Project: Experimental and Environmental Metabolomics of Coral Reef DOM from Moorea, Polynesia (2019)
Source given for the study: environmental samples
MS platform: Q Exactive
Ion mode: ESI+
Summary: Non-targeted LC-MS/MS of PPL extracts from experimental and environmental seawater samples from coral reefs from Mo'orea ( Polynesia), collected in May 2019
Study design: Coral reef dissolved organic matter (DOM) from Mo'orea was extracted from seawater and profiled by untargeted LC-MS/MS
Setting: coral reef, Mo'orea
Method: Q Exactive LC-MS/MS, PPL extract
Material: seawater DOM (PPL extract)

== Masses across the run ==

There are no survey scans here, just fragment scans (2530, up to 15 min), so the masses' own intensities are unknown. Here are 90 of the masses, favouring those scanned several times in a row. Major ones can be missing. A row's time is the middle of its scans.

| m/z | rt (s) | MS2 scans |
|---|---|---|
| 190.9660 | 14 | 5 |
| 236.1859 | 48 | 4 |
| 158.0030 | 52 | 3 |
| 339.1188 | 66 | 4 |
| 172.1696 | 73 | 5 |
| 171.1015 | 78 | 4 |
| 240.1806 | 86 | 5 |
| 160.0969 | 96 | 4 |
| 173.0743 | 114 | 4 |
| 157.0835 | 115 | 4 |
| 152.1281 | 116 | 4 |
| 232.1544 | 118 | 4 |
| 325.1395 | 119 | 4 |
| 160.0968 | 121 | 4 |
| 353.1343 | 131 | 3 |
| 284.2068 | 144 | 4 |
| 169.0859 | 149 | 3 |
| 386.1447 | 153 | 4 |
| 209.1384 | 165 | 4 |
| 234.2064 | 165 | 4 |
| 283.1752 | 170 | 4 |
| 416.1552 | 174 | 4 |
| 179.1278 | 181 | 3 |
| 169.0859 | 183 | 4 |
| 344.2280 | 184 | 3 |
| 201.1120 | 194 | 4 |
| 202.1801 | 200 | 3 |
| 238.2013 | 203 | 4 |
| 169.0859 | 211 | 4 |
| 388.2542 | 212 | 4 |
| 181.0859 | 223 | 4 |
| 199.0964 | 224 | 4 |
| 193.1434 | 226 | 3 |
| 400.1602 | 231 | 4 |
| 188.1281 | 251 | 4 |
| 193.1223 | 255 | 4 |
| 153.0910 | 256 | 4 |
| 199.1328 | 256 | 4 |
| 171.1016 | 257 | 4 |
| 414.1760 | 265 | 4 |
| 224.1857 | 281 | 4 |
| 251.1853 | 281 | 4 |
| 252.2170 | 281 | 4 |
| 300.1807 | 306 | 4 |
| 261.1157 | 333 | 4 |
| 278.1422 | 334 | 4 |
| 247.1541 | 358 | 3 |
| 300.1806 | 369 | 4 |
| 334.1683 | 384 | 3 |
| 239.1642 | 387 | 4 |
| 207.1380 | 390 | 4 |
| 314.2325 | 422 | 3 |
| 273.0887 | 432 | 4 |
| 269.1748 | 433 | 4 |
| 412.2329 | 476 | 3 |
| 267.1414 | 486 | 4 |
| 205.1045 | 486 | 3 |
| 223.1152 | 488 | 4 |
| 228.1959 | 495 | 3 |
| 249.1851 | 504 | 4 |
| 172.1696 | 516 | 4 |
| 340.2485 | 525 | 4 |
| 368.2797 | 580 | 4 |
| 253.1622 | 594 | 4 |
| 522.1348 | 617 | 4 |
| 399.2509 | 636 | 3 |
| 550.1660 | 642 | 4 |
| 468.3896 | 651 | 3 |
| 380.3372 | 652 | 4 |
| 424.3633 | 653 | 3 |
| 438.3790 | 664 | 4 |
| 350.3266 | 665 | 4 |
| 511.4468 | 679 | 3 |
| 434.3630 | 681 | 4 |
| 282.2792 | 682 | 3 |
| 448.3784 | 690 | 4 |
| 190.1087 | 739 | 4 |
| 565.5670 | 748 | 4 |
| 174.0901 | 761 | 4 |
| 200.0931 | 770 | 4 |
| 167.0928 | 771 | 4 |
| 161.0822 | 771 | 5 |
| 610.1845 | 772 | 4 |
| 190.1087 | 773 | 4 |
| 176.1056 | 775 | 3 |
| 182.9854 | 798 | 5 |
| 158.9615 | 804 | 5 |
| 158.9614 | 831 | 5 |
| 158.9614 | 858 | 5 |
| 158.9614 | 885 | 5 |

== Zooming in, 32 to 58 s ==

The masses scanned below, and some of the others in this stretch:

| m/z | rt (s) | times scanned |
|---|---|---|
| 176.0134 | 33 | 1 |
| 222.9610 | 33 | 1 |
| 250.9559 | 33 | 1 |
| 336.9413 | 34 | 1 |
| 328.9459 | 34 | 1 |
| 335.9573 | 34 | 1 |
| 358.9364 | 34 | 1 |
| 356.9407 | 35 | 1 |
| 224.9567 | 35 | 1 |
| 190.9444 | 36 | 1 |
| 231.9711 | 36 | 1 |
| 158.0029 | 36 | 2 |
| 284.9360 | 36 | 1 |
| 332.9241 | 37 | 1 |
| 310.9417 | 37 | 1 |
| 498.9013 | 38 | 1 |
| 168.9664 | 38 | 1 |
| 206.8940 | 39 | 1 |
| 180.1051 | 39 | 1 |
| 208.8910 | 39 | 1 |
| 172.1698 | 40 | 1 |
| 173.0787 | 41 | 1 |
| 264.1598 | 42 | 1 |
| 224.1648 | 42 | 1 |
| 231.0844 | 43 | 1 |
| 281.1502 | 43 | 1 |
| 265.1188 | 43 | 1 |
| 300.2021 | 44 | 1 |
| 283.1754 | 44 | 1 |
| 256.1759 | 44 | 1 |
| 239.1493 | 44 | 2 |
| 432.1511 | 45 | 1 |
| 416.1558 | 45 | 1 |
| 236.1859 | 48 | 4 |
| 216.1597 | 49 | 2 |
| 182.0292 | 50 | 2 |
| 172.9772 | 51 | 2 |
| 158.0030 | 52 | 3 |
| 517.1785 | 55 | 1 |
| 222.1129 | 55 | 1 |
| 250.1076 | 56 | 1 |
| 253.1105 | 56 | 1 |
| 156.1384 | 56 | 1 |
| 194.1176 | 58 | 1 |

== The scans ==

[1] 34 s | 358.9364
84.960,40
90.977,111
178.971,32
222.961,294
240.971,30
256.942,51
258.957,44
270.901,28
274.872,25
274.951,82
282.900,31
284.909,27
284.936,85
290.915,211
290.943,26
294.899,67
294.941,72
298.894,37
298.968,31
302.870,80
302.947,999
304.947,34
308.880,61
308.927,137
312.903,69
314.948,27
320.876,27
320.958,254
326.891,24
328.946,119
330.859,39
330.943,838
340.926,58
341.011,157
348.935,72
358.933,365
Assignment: Likely inorganic or metal-containing ion. (p = 0.80)

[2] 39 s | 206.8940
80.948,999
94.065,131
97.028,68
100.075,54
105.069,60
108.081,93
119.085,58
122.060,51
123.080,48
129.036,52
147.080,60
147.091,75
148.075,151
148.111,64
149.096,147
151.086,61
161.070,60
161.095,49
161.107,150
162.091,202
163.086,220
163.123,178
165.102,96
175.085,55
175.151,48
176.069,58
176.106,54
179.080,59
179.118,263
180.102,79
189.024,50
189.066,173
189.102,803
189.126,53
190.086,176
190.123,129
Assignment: Reads as salt cluster ion (CHO2Cl2Na4+). This scan alone may not settle the call. (p = 0.93)

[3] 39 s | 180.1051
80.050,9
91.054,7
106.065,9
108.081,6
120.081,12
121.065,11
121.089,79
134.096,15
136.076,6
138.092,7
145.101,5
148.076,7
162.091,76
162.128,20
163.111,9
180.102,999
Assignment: Unassigned.

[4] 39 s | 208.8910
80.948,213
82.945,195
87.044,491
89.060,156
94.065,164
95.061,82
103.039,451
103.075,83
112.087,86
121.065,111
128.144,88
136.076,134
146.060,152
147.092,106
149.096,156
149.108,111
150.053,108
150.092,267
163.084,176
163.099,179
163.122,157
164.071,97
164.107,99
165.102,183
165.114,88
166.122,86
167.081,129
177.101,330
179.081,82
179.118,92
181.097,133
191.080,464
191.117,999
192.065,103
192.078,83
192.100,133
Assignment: Likely inorganic or metal-containing ion. This scan alone may not settle the call. (p = 0.78)

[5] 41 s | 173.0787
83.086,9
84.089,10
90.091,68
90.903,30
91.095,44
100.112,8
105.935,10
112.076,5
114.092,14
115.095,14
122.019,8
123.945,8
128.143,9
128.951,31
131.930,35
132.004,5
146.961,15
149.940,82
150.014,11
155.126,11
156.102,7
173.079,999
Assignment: Likely inorganic or metal-containing ion. This scan alone may not settle the call. (p = 0.78)

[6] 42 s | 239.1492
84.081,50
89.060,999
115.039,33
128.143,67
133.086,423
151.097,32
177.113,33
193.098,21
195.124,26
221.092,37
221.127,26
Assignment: [M+H]+ of C10H22O6, probably pentaethylene glycol, OCCOCCOCCOCCOCCO. (p = 0.84). Class: Organooxygen compounds.
Assigned peaks: 89.060 = C4H9O2+ from *CCOCCO; 133.086 = C6H13O3+ from *CCOCCOCCO
Chance of each structure for C10H22O6 [M+H]+: pentaethylene glycol, OCCOCCOCCOCCOCCO: 0.84; none of these: 0.16

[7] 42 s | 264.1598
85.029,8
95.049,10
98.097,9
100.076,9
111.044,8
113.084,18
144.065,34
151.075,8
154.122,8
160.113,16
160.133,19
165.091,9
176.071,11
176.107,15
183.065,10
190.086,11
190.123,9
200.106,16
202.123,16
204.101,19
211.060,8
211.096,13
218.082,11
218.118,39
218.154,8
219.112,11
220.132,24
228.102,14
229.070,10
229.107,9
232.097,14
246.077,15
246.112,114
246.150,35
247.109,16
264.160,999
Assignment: Composition C15H22NO3+; not identified further.

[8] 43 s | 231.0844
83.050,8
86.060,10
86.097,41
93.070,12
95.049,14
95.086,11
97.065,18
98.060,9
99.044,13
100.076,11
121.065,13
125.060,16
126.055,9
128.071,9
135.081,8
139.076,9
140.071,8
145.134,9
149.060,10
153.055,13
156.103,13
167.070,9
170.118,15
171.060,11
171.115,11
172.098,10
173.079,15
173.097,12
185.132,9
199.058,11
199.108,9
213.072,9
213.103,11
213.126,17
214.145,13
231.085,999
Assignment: Losses from the precursor: CH4O to 199.058. By mass alone: 140.071 C7H10NO2+, 128.071 C6H10NO2+, 126.055 C6H8NO2+, 121.065 C8H9O+, 100.076 C5H10NO+, 98.060 C5H8NO+, 97.065 C6H9O+, 95.049 C6H7O+, 93.070 C7H9+, 86.060 C4H8NO+.

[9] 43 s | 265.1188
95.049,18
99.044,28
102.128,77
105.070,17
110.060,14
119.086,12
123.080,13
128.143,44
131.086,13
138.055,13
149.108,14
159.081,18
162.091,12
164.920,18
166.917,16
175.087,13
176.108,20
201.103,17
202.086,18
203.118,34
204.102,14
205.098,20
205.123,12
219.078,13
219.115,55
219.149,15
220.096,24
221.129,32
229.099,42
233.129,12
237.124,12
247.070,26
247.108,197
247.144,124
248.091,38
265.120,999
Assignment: Ion formula probably C13H17N2O4+.

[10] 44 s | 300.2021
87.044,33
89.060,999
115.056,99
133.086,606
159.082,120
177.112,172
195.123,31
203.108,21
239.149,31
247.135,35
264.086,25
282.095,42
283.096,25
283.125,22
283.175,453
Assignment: [M+NH4]+ of C12H26O7: Hexaethylene glycol, OCCOCCOCCOCCOCCOCCO. (p = 0.93). Class: Organooxygen compounds.
Assigned peaks: 89.060 = C4H9O2+ from *CCOCCO; 133.086 = C6H13O3+ from *CCOCCOCCO; 283.175 = C12H27O7+ (NH3 lost)
Chance of each structure for C12H26O7 [M+NH4]+: Hexaethylene glycol, OCCOCCOCCOCCOCCOCCO: 0.93; none of these: 0.07

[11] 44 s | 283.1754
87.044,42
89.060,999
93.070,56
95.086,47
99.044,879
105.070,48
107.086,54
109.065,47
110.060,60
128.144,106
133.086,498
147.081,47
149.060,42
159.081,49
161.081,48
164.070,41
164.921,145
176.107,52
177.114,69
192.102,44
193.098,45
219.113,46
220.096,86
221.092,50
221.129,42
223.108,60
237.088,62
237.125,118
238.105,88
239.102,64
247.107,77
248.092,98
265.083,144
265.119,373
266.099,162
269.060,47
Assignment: Comes out with scan 10, and together they fit one molecule, C12H26O7, as [M+NH4]+ there and [M+H]+ here. From this scan alone: By mass alone: 133.086 C6H13O3+, 128.144 C8H18N+, 110.060 C6H8NO+, 89.060 C4H9O2+.

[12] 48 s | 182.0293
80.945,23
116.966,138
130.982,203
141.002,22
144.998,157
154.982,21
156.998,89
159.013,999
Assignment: Likely inorganic or metal-containing ion. This scan alone may not settle the call. (p = 0.78)

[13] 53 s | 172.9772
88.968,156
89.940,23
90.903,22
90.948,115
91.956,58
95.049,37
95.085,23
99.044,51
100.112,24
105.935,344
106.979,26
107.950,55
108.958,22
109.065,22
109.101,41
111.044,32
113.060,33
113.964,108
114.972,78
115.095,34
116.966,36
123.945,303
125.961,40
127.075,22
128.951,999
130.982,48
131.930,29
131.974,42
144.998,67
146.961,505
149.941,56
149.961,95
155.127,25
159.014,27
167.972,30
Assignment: Likely inorganic or metal-containing ion. (p = 0.80)

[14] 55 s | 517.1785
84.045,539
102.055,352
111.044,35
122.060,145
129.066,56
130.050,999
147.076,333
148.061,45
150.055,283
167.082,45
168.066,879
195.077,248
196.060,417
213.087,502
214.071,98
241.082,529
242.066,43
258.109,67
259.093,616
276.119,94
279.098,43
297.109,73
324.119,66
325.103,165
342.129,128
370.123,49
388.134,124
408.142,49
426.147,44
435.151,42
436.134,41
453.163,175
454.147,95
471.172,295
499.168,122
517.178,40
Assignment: Ion formula probably C20H29N4O12+. (p = 0.80). Class: Carboxylic acids and derivatives.
Assigned peaks: 84.045 = C4H6NO+; 102.055 = C4H8NO2+; 122.060 = C7H8NO+; 129.066 = C5H9N2O2+; 130.050 = C5H8NO3+; 147.076 = C5H11N2O3+; 148.061 = C5H10NO4+; 150.055 = C8H8NO2+; 167.082 = C8H11N2O2+; 168.066 = C8H10NO3+; 195.077 = C9H11N2O3+; 196.060 = C9H10NO4+; 213.087 = C9H13N2O4+; 214.071 = C9H12NO5+; 241.082 = C10H13N2O5+; 242.066 = C10H12NO6+; 258.109 = C10H16N3O5+; 259.093 = C10H15N2O6+; 276.119 = C10H18N3O6+; 279.098 = C13H15N2O5+; 297.109 = C13H17N2O6+; 324.119 = C14H18N3O6+; 325.103 = C14H17N2O7+; 342.129 = C14H20N3O7+; 388.134 = C15H22N3O9+; 436.134 = C19H22N3O9+; 454.147 = C19H24N3O10+ (CH5NO2 lost); 471.172 = C19H27N4O10+ (CH2O2 lost); 499.168 = C20H27N4O11+ (H2O lost); 517.178 = precursor

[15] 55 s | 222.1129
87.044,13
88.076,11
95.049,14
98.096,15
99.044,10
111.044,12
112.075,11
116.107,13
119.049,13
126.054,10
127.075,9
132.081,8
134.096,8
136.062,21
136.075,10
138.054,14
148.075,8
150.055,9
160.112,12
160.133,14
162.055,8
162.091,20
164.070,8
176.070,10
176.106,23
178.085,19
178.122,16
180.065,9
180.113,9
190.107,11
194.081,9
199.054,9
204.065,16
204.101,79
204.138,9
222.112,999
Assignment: Ion formula probably C12H16NO3+. (p = 0.67).
Assigned peaks: 87.044 = C4H7O2+; 88.076 = C4H10NO+; 95.049 = C6H7O+; 98.096 = C6H12N+; 99.044 = C5H7O2+; 111.044 = C6H7O2+; 112.075 = C6H10NO+; 119.049 = C8H7O+; 126.054 = C6H8NO2+ (C6H8O lost); 127.075 = C7H11O2+ (C5H5NO lost); 132.081 = C9H10N+ (C3H6O3 lost); 134.096 = C9H12N+ (C3H4O3 lost); 136.075 = C8H10NO+ (C4H6O2 lost); 138.054 = C7H8NO2+ (C5H8O lost); 148.075 = C9H10NO+ (C3H6O2 lost); 150.055 = C8H8NO2+ (C4H8O lost); 160.112 = C11H14N+ (CH2O3 lost); 162.055 = C9H8NO2+ (C3H8O lost); 162.091 = C10H12NO+ (C2H4O2 lost); 164.070 = C9H10NO2+ (C3H6O lost); 176.070 = C10H10NO2+ (C2H6O lost); 178.122 = C11H16NO+ (CO2 lost); 180.065 = C9H10NO3+ (C3H6 lost); 194.081 = C10H12NO3+ (C2H4 lost); 204.101 = C12H14NO2+ (H2O lost); 222.112 = precursor

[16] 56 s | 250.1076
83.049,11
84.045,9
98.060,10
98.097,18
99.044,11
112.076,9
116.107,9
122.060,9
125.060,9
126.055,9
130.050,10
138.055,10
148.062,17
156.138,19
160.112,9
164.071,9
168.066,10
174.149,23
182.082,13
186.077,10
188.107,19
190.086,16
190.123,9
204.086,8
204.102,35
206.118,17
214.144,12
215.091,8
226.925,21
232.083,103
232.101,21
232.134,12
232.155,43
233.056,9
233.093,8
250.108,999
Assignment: Composition C13H16NO4+; not identified further. This scan alone may not settle the call.

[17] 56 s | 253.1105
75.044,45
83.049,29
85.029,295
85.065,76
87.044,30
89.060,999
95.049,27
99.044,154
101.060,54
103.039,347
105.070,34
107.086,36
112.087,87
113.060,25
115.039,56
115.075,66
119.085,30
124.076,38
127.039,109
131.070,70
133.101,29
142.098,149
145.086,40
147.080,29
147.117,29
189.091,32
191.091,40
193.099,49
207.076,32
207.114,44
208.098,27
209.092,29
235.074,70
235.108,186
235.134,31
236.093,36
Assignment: By mass alone: 142.098 C6H12N3O+, 131.070 C6H11O3+, 115.075 C6H11O2+, 112.087 C5H10N3+, 103.039 C4H7O3+, 101.060 C5H9O2+, 89.060 C4H9O2+, 85.065 C5H9O+. Candidate ion formulas, none certain: C10H21O5S+, score 0.13.

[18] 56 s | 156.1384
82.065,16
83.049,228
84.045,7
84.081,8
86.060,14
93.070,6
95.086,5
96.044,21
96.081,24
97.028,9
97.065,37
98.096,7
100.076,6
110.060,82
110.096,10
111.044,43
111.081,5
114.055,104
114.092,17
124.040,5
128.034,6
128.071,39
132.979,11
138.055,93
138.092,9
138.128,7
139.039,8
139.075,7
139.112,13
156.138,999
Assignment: Ion C9H18NO+, likely [M+H]+ of C9H17NO; structure open.

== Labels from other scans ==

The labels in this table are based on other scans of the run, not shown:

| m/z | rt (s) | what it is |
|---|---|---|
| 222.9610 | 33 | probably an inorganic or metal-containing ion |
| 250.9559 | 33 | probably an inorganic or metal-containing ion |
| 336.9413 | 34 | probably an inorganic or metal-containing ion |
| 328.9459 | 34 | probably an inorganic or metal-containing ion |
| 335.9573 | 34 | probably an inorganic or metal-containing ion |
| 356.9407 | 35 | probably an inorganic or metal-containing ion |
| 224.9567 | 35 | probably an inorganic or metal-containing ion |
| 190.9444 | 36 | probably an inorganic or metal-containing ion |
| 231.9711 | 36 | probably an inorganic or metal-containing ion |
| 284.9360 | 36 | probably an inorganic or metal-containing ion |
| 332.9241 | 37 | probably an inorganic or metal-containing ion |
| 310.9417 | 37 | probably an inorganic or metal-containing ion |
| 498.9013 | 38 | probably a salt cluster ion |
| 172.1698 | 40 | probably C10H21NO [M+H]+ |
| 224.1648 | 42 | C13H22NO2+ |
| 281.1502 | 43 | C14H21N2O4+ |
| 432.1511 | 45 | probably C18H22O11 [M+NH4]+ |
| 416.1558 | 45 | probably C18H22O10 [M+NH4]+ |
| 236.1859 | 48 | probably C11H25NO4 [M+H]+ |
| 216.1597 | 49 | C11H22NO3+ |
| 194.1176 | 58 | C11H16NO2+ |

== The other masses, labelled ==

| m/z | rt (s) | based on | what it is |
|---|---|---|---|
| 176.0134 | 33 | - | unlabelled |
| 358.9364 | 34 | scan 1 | probably an inorganic or metal-containing ion |
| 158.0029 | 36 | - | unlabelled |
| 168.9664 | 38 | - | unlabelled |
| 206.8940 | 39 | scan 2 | probably a salt cluster ion |
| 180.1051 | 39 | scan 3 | unlabelled |
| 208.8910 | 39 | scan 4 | probably an inorganic or metal-containing ion |
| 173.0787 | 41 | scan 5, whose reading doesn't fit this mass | unlabelled |
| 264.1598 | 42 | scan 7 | probably C15H22NO3+ |
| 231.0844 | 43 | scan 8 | unlabelled |
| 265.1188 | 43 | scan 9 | tentatively C13H17N2O4+ |
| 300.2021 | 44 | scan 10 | Hexaethylene glycol, C12H26O7 [M+NH4]+, usually a lab contaminant |
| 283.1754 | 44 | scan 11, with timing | probably [M+H]+ of the molecule that gives 300.2021 (Hexaethylene glycol), usually a lab contaminant |
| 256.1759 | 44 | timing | probably [M+NH4]+ of the molecule that gives 239.1493 (likely pentaethylene glycol), usually a lab contaminant |
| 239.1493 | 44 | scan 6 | likely pentaethylene glycol, C10H22O6 [M+H]+, usually a lab contaminant |
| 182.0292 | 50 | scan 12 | probably an inorganic or metal-containing ion |
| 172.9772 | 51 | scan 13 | probably an inorganic or metal-containing ion |
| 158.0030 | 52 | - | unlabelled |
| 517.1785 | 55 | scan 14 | tentatively C20H29N4O12+ |
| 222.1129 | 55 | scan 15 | tentatively C12H16NO3+ |
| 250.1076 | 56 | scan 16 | probably C13H16NO4+ |
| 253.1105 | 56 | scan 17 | unlabelled |
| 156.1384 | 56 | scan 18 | probably C9H17NO [M+H]+ |

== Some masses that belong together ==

- At 44 s, 2 masses probably come from one molecule, Hexaethylene glycol (C12H26O7), usually a lab contaminant: 300.2021 [M+NH4]+ and 283.1754 [M+H]+.
- At 44 s, 2 masses probably come from one molecule, likely pentaethylene glycol (C10H22O6), usually a lab contaminant: 239.1493 [M+H]+ and 256.1759 [M+NH4]+.